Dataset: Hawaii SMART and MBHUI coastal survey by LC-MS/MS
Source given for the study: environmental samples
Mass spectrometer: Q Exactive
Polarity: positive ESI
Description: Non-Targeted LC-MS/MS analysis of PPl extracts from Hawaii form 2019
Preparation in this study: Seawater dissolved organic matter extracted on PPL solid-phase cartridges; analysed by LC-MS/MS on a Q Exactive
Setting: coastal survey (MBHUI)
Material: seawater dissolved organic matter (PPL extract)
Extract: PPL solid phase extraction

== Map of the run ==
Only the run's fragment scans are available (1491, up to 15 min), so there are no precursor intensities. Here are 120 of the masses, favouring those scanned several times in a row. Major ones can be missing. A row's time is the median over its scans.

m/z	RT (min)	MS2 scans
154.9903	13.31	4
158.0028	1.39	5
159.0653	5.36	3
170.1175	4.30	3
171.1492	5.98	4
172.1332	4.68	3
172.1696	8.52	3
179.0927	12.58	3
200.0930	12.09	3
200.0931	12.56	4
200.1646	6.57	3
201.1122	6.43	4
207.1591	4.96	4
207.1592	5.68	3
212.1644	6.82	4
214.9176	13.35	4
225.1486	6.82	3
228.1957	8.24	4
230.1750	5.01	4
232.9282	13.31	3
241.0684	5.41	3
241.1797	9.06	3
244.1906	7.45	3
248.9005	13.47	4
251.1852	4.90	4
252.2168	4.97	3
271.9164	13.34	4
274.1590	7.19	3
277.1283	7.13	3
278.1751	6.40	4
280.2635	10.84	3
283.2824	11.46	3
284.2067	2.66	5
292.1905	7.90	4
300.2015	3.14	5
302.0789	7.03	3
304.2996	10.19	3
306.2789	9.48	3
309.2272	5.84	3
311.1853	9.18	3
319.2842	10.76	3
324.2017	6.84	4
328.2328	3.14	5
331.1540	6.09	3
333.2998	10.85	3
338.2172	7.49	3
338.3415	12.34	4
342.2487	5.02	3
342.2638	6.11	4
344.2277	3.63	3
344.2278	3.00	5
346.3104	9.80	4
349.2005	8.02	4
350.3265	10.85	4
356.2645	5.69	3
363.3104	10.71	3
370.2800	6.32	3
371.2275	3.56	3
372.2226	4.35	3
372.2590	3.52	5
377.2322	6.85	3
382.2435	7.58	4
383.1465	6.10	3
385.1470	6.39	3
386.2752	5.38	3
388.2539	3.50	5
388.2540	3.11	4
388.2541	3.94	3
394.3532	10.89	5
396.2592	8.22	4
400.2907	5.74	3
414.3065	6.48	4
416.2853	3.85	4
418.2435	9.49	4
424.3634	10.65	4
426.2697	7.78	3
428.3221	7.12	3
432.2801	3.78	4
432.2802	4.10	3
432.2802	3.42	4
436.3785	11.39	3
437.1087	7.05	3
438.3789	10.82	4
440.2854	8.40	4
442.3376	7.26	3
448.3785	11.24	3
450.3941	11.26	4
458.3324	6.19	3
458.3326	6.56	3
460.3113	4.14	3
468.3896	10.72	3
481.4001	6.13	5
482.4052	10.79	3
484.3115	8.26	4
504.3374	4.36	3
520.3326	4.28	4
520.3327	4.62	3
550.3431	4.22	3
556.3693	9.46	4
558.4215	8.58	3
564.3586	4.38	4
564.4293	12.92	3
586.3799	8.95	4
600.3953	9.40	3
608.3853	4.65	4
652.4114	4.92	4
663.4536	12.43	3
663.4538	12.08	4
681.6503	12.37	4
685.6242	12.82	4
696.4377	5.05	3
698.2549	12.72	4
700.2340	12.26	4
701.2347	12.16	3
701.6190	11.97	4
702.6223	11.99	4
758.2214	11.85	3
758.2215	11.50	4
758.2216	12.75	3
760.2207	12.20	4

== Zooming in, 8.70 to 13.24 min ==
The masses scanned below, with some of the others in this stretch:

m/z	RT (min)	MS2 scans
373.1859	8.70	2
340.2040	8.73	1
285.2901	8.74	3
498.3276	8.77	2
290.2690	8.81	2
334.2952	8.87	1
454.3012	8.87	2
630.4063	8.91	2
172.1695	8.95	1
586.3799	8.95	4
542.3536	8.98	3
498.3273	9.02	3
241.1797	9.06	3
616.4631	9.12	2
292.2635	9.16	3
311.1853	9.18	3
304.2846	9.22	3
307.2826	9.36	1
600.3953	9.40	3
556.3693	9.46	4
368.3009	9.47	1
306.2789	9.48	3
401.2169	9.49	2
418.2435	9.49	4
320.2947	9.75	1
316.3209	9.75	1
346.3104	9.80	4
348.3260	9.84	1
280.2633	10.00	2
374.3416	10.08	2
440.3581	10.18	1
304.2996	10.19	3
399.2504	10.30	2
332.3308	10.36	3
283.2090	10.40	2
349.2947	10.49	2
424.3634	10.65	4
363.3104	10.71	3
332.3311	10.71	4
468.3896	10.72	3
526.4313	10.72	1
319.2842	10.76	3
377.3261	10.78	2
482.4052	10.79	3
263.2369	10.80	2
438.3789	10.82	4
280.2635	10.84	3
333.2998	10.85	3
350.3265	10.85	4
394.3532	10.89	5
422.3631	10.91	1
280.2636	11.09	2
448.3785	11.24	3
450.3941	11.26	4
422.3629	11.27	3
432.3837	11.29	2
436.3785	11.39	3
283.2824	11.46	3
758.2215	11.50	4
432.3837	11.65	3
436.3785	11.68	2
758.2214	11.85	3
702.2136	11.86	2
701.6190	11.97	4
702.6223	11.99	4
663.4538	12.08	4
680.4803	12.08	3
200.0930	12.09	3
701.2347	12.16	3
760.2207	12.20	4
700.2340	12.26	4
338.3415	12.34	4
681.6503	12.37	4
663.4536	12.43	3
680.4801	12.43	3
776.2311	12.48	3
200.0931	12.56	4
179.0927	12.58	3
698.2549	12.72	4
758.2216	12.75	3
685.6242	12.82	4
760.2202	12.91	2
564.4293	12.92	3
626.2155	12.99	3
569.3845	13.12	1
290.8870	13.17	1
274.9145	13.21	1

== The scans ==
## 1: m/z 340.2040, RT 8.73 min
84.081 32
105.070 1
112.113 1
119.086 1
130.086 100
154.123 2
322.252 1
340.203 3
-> Fragment formulas: 130.086 C6H12NO2+, 84.081 C5H10N+. Tentative composition C19H31ClNO2+.
Possible structures for C19H30ClNO2 [M+H]+ (probability): 43% Makalika ester, C=C(CC=CC=CCl)CC(OC(=O)C1CCCN1C)C(C)(C)C; 57% not listed

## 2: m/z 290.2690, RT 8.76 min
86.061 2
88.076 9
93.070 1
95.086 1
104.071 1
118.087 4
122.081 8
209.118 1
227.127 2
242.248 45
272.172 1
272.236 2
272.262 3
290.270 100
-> Ion C16H36NO3+, likely [M+H]+ of C16H35NO3; structure open. Class: Organonitrogen compounds.
Possible structures for C16H35NO3 [M+H]+ (probability): 46% N,N-bis(2-hydroxyethyl)dodecan-1-amine oxide, CCCCCCCCCCCC[N+]([O-])(CCO)CCO; 54% not listed

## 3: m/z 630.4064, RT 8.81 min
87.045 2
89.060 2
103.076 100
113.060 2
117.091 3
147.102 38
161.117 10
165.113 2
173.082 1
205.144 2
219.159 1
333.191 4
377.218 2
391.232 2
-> Ion C29H60NO13+, likely [M+NH4]+ of C29H56O13; structure open.

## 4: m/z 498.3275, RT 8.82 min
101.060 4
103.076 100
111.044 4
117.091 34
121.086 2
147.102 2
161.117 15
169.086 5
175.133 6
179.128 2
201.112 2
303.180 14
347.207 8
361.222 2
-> Ion C23H48NO10+, likely [M+NH4]+ of C23H44O10; structure open.

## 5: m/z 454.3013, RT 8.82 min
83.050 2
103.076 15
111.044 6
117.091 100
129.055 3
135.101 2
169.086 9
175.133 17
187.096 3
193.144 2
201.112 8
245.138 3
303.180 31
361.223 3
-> Assigned ions: 175.133 C9H19O3+, 169.086 C9H13O3+, 117.091 C6H13O2+, 103.076 C5H11O2+. Ion C21H44NO9+, likely [M+NH4]+ of C21H40O9; structure open.

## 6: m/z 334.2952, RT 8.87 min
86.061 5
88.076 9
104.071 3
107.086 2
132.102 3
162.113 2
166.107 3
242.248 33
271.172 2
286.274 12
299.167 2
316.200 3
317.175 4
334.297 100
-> Composition C18H40NO4+; not identified further.

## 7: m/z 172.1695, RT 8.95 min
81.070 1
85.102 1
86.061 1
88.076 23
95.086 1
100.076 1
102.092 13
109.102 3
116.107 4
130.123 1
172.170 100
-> Ion C10H22NO+, likely [M+H]+ of C10H21NO; structure open.
Possible structures for C10H21NO [M+H]+ (probability): 20% Decanamide, CCCCCCCCCC(N)=O; 80% not listed

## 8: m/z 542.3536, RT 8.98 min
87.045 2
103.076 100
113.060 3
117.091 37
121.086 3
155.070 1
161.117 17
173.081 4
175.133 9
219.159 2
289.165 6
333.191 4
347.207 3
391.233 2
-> Ion C25H52NO11+, likely [M+NH4]+ of C25H48O11; structure open.

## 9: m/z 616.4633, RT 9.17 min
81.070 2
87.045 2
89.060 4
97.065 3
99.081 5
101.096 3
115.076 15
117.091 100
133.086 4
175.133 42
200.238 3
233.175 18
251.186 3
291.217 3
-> [M+NH4]+ of C30H62O11: PPG (10), CC(O)COC(C)COC(C)COC(C)COC(C)COC(C)COC(C)COC(C)COC(C)COC(C)CO, or an isomer much like it.
Possible structures for C30H62O11 [M+NH4]+ (probability): 48% PPG (10), CC(O)COC(C)COC(C)COC(C)COC(C)COC(C)COC(C)COC(C)COC(C)COC(C)CO; 10% CC(O)COC(C)COC(C)COC(C)COC(C)COCC(C)OCC(C)OCC(C)OCC(C)OCC(C)O; 42% not listed

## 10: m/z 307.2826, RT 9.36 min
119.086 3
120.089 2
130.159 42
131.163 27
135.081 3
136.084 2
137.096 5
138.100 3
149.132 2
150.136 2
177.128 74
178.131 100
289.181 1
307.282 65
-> Composition C20H36NO+; not identified further. What was isolated is the M+1 isotope of that ion.

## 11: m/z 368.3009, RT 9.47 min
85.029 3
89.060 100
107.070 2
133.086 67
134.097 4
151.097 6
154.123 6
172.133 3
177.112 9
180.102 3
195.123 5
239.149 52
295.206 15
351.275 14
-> Ion C18H42NO6+, likely [M+NH4]+ of C18H38O6; structure open.
Possible structures for C18H38O6 [M+NH4]+ (probability): 43% 3,6,9,12,15-Pentaoxatricosan-1-ol, CCCCCCCCOCCOCCOCCOCCOCCO; 57% not listed

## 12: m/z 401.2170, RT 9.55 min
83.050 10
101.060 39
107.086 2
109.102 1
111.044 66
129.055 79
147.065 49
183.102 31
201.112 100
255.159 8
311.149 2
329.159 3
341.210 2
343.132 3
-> Composition C20H33O8+; not identified further.

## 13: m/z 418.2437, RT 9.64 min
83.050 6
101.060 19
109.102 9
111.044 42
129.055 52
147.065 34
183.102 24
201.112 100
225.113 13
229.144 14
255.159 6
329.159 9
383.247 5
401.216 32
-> Assigned ions: 201.112 C10H17O4+, 129.055 C6H9O3+. Composition C20H36NO8+; not identified further.

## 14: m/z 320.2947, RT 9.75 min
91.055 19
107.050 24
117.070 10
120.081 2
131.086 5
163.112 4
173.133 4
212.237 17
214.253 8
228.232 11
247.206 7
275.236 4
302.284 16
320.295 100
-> Composition C21H38NO+; not identified further.

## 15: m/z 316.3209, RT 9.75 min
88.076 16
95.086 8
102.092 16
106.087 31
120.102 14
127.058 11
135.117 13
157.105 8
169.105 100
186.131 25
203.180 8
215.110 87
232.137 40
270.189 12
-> By mass alone: 120.102 C5H14NO2+, 106.087 C4H12NO2+, 102.092 C5H12NO+, 95.086 C7H11+, 88.076 C4H10NO+.

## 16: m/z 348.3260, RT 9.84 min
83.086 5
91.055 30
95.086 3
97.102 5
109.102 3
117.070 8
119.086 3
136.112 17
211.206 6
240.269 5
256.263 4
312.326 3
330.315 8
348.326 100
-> Fragments: 136.112 C9H14N+, 117.070 C9H9+, 91.055 C7H7+. Composition C23H42NO+; not identified further.

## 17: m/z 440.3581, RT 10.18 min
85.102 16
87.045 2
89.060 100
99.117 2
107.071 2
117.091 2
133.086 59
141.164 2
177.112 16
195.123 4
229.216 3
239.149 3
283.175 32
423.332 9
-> Ion C22H50NO7+, likely [M+NH4]+ of C22H46O7; structure open.
Possible structures for C22H46O7 [M+NH4]+ (probability): 45% CCCCCCCCCCOCCOCCOCCOCCOCCOCCO; 6% CC(C)CCCCCCCOCCOCCOCCOCCOCCOCCO; 49% not listed

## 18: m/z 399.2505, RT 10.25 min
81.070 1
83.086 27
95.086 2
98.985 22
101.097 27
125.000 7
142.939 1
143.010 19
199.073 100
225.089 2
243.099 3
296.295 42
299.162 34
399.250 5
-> Fragment formulas: 199.073 C6H16O5P+, 101.097 C6H13O+, 83.086 C6H11+. [M+H]+ of C18H39O7P: Tri(butoxyethyl)phosphate, CCCCOCCOP(=O)(OCCOCCCC)OCCOCCCC.
Possible structures for C18H39O7P [M+H]+ (probability): 91% Tri(butoxyethyl)phosphate, CCCCOCCOP(=O)(OCCOCCCC)OCCOCCCC; 9% not listed

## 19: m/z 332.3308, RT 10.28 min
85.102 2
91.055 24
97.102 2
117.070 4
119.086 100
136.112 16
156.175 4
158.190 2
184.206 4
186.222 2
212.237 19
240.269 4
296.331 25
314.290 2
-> Peaks explained: 212.237 C14H30N+, 136.112 C9H14N+, 119.086 C9H11+, 91.055 C7H7+. Composition C23H42N+; not identified further. Class: Benzene and substituted derivatives.

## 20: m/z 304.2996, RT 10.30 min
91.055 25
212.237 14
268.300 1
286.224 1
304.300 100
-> Assigned ions: 212.237 C14H30N+, 91.055 C7H7+. Composition C21H38N+; not identified further.

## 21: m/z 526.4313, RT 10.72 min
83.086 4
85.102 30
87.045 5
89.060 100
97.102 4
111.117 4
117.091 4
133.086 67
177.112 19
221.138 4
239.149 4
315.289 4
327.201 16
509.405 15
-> Ion C27H60NO8+, likely [M+NH4]+ of C27H56O8; structure open.
Possible structures for C27H56O8 [M+NH4]+ (probability): 19% CCCCCCCCCCCCCOCCOCCOCCOCCOCCOCCOCCO; 10% CCCCCCCCCCCC(C)OCCOCCOCCOCCOCCOCCOCCO (in silico); 71% not listed

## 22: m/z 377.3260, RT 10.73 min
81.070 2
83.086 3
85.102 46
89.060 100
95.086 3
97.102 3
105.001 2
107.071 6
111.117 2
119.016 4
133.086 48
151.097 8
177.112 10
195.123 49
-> Composition C21H45O5+; not identified further. Class: Organooxygen compounds.

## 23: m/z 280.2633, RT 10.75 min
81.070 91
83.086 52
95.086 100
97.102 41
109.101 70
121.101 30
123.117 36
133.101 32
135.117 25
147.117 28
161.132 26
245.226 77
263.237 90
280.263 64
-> Precursor loses NH3 to 263.237, H2O + NH3 to 245.226. Probably FA 18:2 amide, C18H33NO, as [M+H]+.

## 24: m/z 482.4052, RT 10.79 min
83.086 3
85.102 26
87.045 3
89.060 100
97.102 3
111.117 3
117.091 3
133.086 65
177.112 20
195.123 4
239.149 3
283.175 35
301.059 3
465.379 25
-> Fragment formulas: 465.379 C25H53O7+, 283.175 C12H27O7+, 85.102 C6H13+. Ion C25H56NO7+, likely [M+NH4]+ of C25H52O7; structure open.

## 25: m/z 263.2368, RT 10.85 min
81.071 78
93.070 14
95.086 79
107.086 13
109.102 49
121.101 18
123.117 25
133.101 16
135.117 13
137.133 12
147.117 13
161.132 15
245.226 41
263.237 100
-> Appears at about the same time as scan 23, and together they fit one molecule, C18H33NO, as [M+H]+ there and [M+H-NH3]+ here. The ion is then C18H31O+.

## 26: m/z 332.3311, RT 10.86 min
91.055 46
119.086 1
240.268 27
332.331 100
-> [M]+ of C23H42N: Benzyl-dimethyl-tetradecylammonium, CCCCCCCCCCCCCC[N+](C)(C)Cc1ccccc1, or an isomer much like it.

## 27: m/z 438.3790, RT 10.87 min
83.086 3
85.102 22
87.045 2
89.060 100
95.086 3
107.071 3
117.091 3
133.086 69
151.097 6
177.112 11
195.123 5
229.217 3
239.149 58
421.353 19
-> Fragments: 421.353 C23H49O6+, 239.149 C10H23O6+, 195.123 C8H19O5+, 151.097 C6H15O4+, 85.102 C6H13+. Ion C23H52NO6+, likely [M+NH4]+ of C23H48O6; structure open.

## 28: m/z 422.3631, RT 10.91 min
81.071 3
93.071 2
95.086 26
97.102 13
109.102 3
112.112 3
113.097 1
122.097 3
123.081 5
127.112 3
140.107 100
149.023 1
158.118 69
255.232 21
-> Assigned ions: 158.118 C8H16NO2+, 140.107 C8H14NO+, 95.086 C7H11+. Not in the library, but it fragments like FA 18:1 amide of gamma-aminobutyric acid offset by +54.0470 = +C4H6. Likely C26H47NO3, observed as [M+H]+. Treat the relationship as a lead only.

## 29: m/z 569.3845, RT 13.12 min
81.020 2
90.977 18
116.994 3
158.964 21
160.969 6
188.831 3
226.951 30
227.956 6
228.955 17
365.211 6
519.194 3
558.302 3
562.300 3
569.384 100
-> Tentative composition C30H58NaO6S+. Another ion of the same compound would help confirm this.

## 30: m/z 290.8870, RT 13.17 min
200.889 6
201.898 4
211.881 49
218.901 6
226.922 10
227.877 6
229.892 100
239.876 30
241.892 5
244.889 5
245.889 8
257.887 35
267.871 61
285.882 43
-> Reads as inorganic or metal-containing ion.

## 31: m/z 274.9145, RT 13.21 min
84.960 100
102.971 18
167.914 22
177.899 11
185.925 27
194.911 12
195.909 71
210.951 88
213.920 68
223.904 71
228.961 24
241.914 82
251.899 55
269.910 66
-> Reads as inorganic or metal-containing ion.

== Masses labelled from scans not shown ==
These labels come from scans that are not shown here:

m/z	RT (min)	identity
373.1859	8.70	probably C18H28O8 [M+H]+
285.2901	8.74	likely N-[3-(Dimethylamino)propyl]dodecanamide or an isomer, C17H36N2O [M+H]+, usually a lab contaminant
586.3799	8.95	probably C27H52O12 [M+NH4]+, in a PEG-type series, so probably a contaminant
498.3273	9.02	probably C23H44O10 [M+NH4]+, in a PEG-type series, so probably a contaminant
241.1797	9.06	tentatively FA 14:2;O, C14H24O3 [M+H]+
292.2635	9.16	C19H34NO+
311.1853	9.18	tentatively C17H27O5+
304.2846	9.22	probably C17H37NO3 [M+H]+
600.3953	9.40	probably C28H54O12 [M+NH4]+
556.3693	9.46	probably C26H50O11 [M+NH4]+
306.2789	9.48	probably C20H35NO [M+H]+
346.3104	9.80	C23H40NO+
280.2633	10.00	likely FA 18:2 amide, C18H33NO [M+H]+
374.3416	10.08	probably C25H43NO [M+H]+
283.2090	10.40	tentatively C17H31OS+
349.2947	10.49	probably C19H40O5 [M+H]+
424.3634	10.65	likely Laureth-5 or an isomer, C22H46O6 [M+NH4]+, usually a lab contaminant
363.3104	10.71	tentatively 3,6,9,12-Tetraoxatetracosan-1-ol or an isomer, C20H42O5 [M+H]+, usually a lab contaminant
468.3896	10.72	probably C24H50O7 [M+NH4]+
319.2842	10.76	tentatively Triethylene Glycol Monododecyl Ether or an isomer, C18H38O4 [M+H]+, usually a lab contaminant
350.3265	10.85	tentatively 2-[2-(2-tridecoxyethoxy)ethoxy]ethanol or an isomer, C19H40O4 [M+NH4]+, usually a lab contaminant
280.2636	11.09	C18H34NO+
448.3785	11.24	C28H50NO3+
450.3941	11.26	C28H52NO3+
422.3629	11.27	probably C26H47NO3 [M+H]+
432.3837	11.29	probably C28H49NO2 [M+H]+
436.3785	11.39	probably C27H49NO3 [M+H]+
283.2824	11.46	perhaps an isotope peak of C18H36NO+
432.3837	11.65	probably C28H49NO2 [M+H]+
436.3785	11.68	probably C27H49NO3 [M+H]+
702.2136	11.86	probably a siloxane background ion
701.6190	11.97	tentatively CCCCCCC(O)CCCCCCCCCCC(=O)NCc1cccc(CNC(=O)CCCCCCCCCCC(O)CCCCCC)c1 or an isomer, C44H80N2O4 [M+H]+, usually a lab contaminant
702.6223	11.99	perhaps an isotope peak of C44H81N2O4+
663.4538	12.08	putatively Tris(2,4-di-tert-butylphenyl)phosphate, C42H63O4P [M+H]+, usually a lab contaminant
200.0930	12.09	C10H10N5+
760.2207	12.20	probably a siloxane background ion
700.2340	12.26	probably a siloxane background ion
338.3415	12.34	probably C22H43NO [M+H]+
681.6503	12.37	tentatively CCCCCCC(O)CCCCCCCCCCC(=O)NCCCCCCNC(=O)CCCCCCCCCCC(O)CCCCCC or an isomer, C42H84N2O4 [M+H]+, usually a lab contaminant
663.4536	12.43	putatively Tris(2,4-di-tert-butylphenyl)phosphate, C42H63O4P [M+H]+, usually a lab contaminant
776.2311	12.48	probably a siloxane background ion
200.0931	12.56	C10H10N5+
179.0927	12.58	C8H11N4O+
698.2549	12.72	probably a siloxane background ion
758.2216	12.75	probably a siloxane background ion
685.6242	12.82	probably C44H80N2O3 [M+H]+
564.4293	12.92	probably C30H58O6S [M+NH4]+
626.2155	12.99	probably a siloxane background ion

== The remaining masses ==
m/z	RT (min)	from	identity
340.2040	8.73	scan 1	tentatively C19H31ClNO2+
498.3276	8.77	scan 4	probably C23H44O10 [M+NH4]+, in a PEG-type series, so probably a contaminant
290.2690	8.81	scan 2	probably C16H35NO3 [M+H]+
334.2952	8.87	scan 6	C18H40NO4+
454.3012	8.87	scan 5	probably C21H40O9 [M+NH4]+, in a PEG-type series, so probably a contaminant
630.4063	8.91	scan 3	probably C29H56O13 [M+NH4]+, in a PEG-type series, so probably a contaminant
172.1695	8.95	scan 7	probably C10H21NO [M+H]+
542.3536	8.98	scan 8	probably C25H48O11 [M+NH4]+, in a PEG-type series, so probably a contaminant
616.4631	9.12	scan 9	PPG (10) or an isomer, C30H62O11 [M+NH4]+, usually a lab contaminant
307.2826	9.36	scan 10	perhaps an isotope peak of C20H36NO+
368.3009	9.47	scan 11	probably C18H38O6 [M+NH4]+
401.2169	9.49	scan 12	C20H33O8+
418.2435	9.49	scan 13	C20H36NO8+
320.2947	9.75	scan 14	C21H38NO+
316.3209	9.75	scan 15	unassigned
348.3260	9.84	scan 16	C23H42NO+
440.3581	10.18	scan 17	probably C22H46O7 [M+NH4]+
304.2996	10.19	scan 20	C21H38N+
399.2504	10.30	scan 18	Tri(butoxyethyl)phosphate, C18H39O7P [M+H]+, usually a lab contaminant
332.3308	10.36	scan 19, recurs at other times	C23H42N+ (perhaps background, or a peak's tail)
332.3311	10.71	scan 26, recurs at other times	Benzyl-dimethyl-tetradecylammonium or an isomer, C23H42N [M]+, usually a lab contaminant (perhaps background, or a peak's tail)
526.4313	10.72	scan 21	probably C27H56O8 [M+NH4]+, in a PEG-type series, so probably a contaminant
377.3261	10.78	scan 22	C21H45O5+
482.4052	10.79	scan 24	probably C25H52O7 [M+NH4]+, in a PEG-type series, so probably a contaminant
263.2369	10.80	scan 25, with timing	probably [M+H-NH3]+ of the molecule that gives 280.2635 (likely FA 18:2 amide)
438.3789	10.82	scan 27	probably C23H48O6 [M+NH4]+, in a PEG-type series, so probably a contaminant
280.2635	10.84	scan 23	likely FA 18:2 amide, C18H33NO [M+H]+
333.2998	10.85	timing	probably [M+H]+ of the molecule that gives 350.3265 (tentatively 2-[2-(2-tridecoxyethoxy)ethoxy]ethanol or an isomer), usually a lab contaminant
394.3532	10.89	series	probably a PEG-type polymer or detergent, one of a series 44.026 Da apart in neutral mass
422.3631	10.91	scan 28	probably C26H47NO3 [M+H]+
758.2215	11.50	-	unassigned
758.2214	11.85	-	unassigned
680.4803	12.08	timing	probably [M+NH4]+ of the molecule that gives 663.4538 (putatively Tris(2,4-di-tert-butylphenyl)phosphate), usually a lab contaminant
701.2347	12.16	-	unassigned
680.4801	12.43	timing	probably [M+NH4]+ of the molecule that gives 663.4536 (putatively Tris(2,4-di-tert-butylphenyl)phosphate), usually a lab contaminant
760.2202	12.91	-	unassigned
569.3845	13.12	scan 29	tentatively C30H58NaO6S+
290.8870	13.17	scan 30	probably an inorganic or metal-containing ion
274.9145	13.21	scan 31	probably an inorganic or metal-containing ion

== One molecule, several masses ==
- At 10.84 min, 2 masses probably come from one molecule, likely FA 18:2 amide (C18H33NO): 280.2635 [M+H]+ and 263.2369 [M+H-NH3]+.
- At 10.85 min, 2 masses probably come from one molecule, tentatively 2-[2-(2-tridecoxyethoxy)ethoxy]ethanol or an isomer (C19H40O4), usually a lab contaminant: 350.3265 [M+NH4]+ and 333.2998 [M+H]+.
- At 12.08 min, 2 masses probably come from one molecule, putatively Tris(2,4-di-tert-butylphenyl)phosphate (C42H63O4P), usually a lab contaminant: 663.4538 [M+H]+ and 680.4803 [M+NH4]+.
- At 12.43 min, 2 masses probably come from one molecule, putatively Tris(2,4-di-tert-butylphenyl)phosphate (C42H63O4P), usually a lab contaminant: 663.4536 [M+H]+ and 680.4801 [M+NH4]+.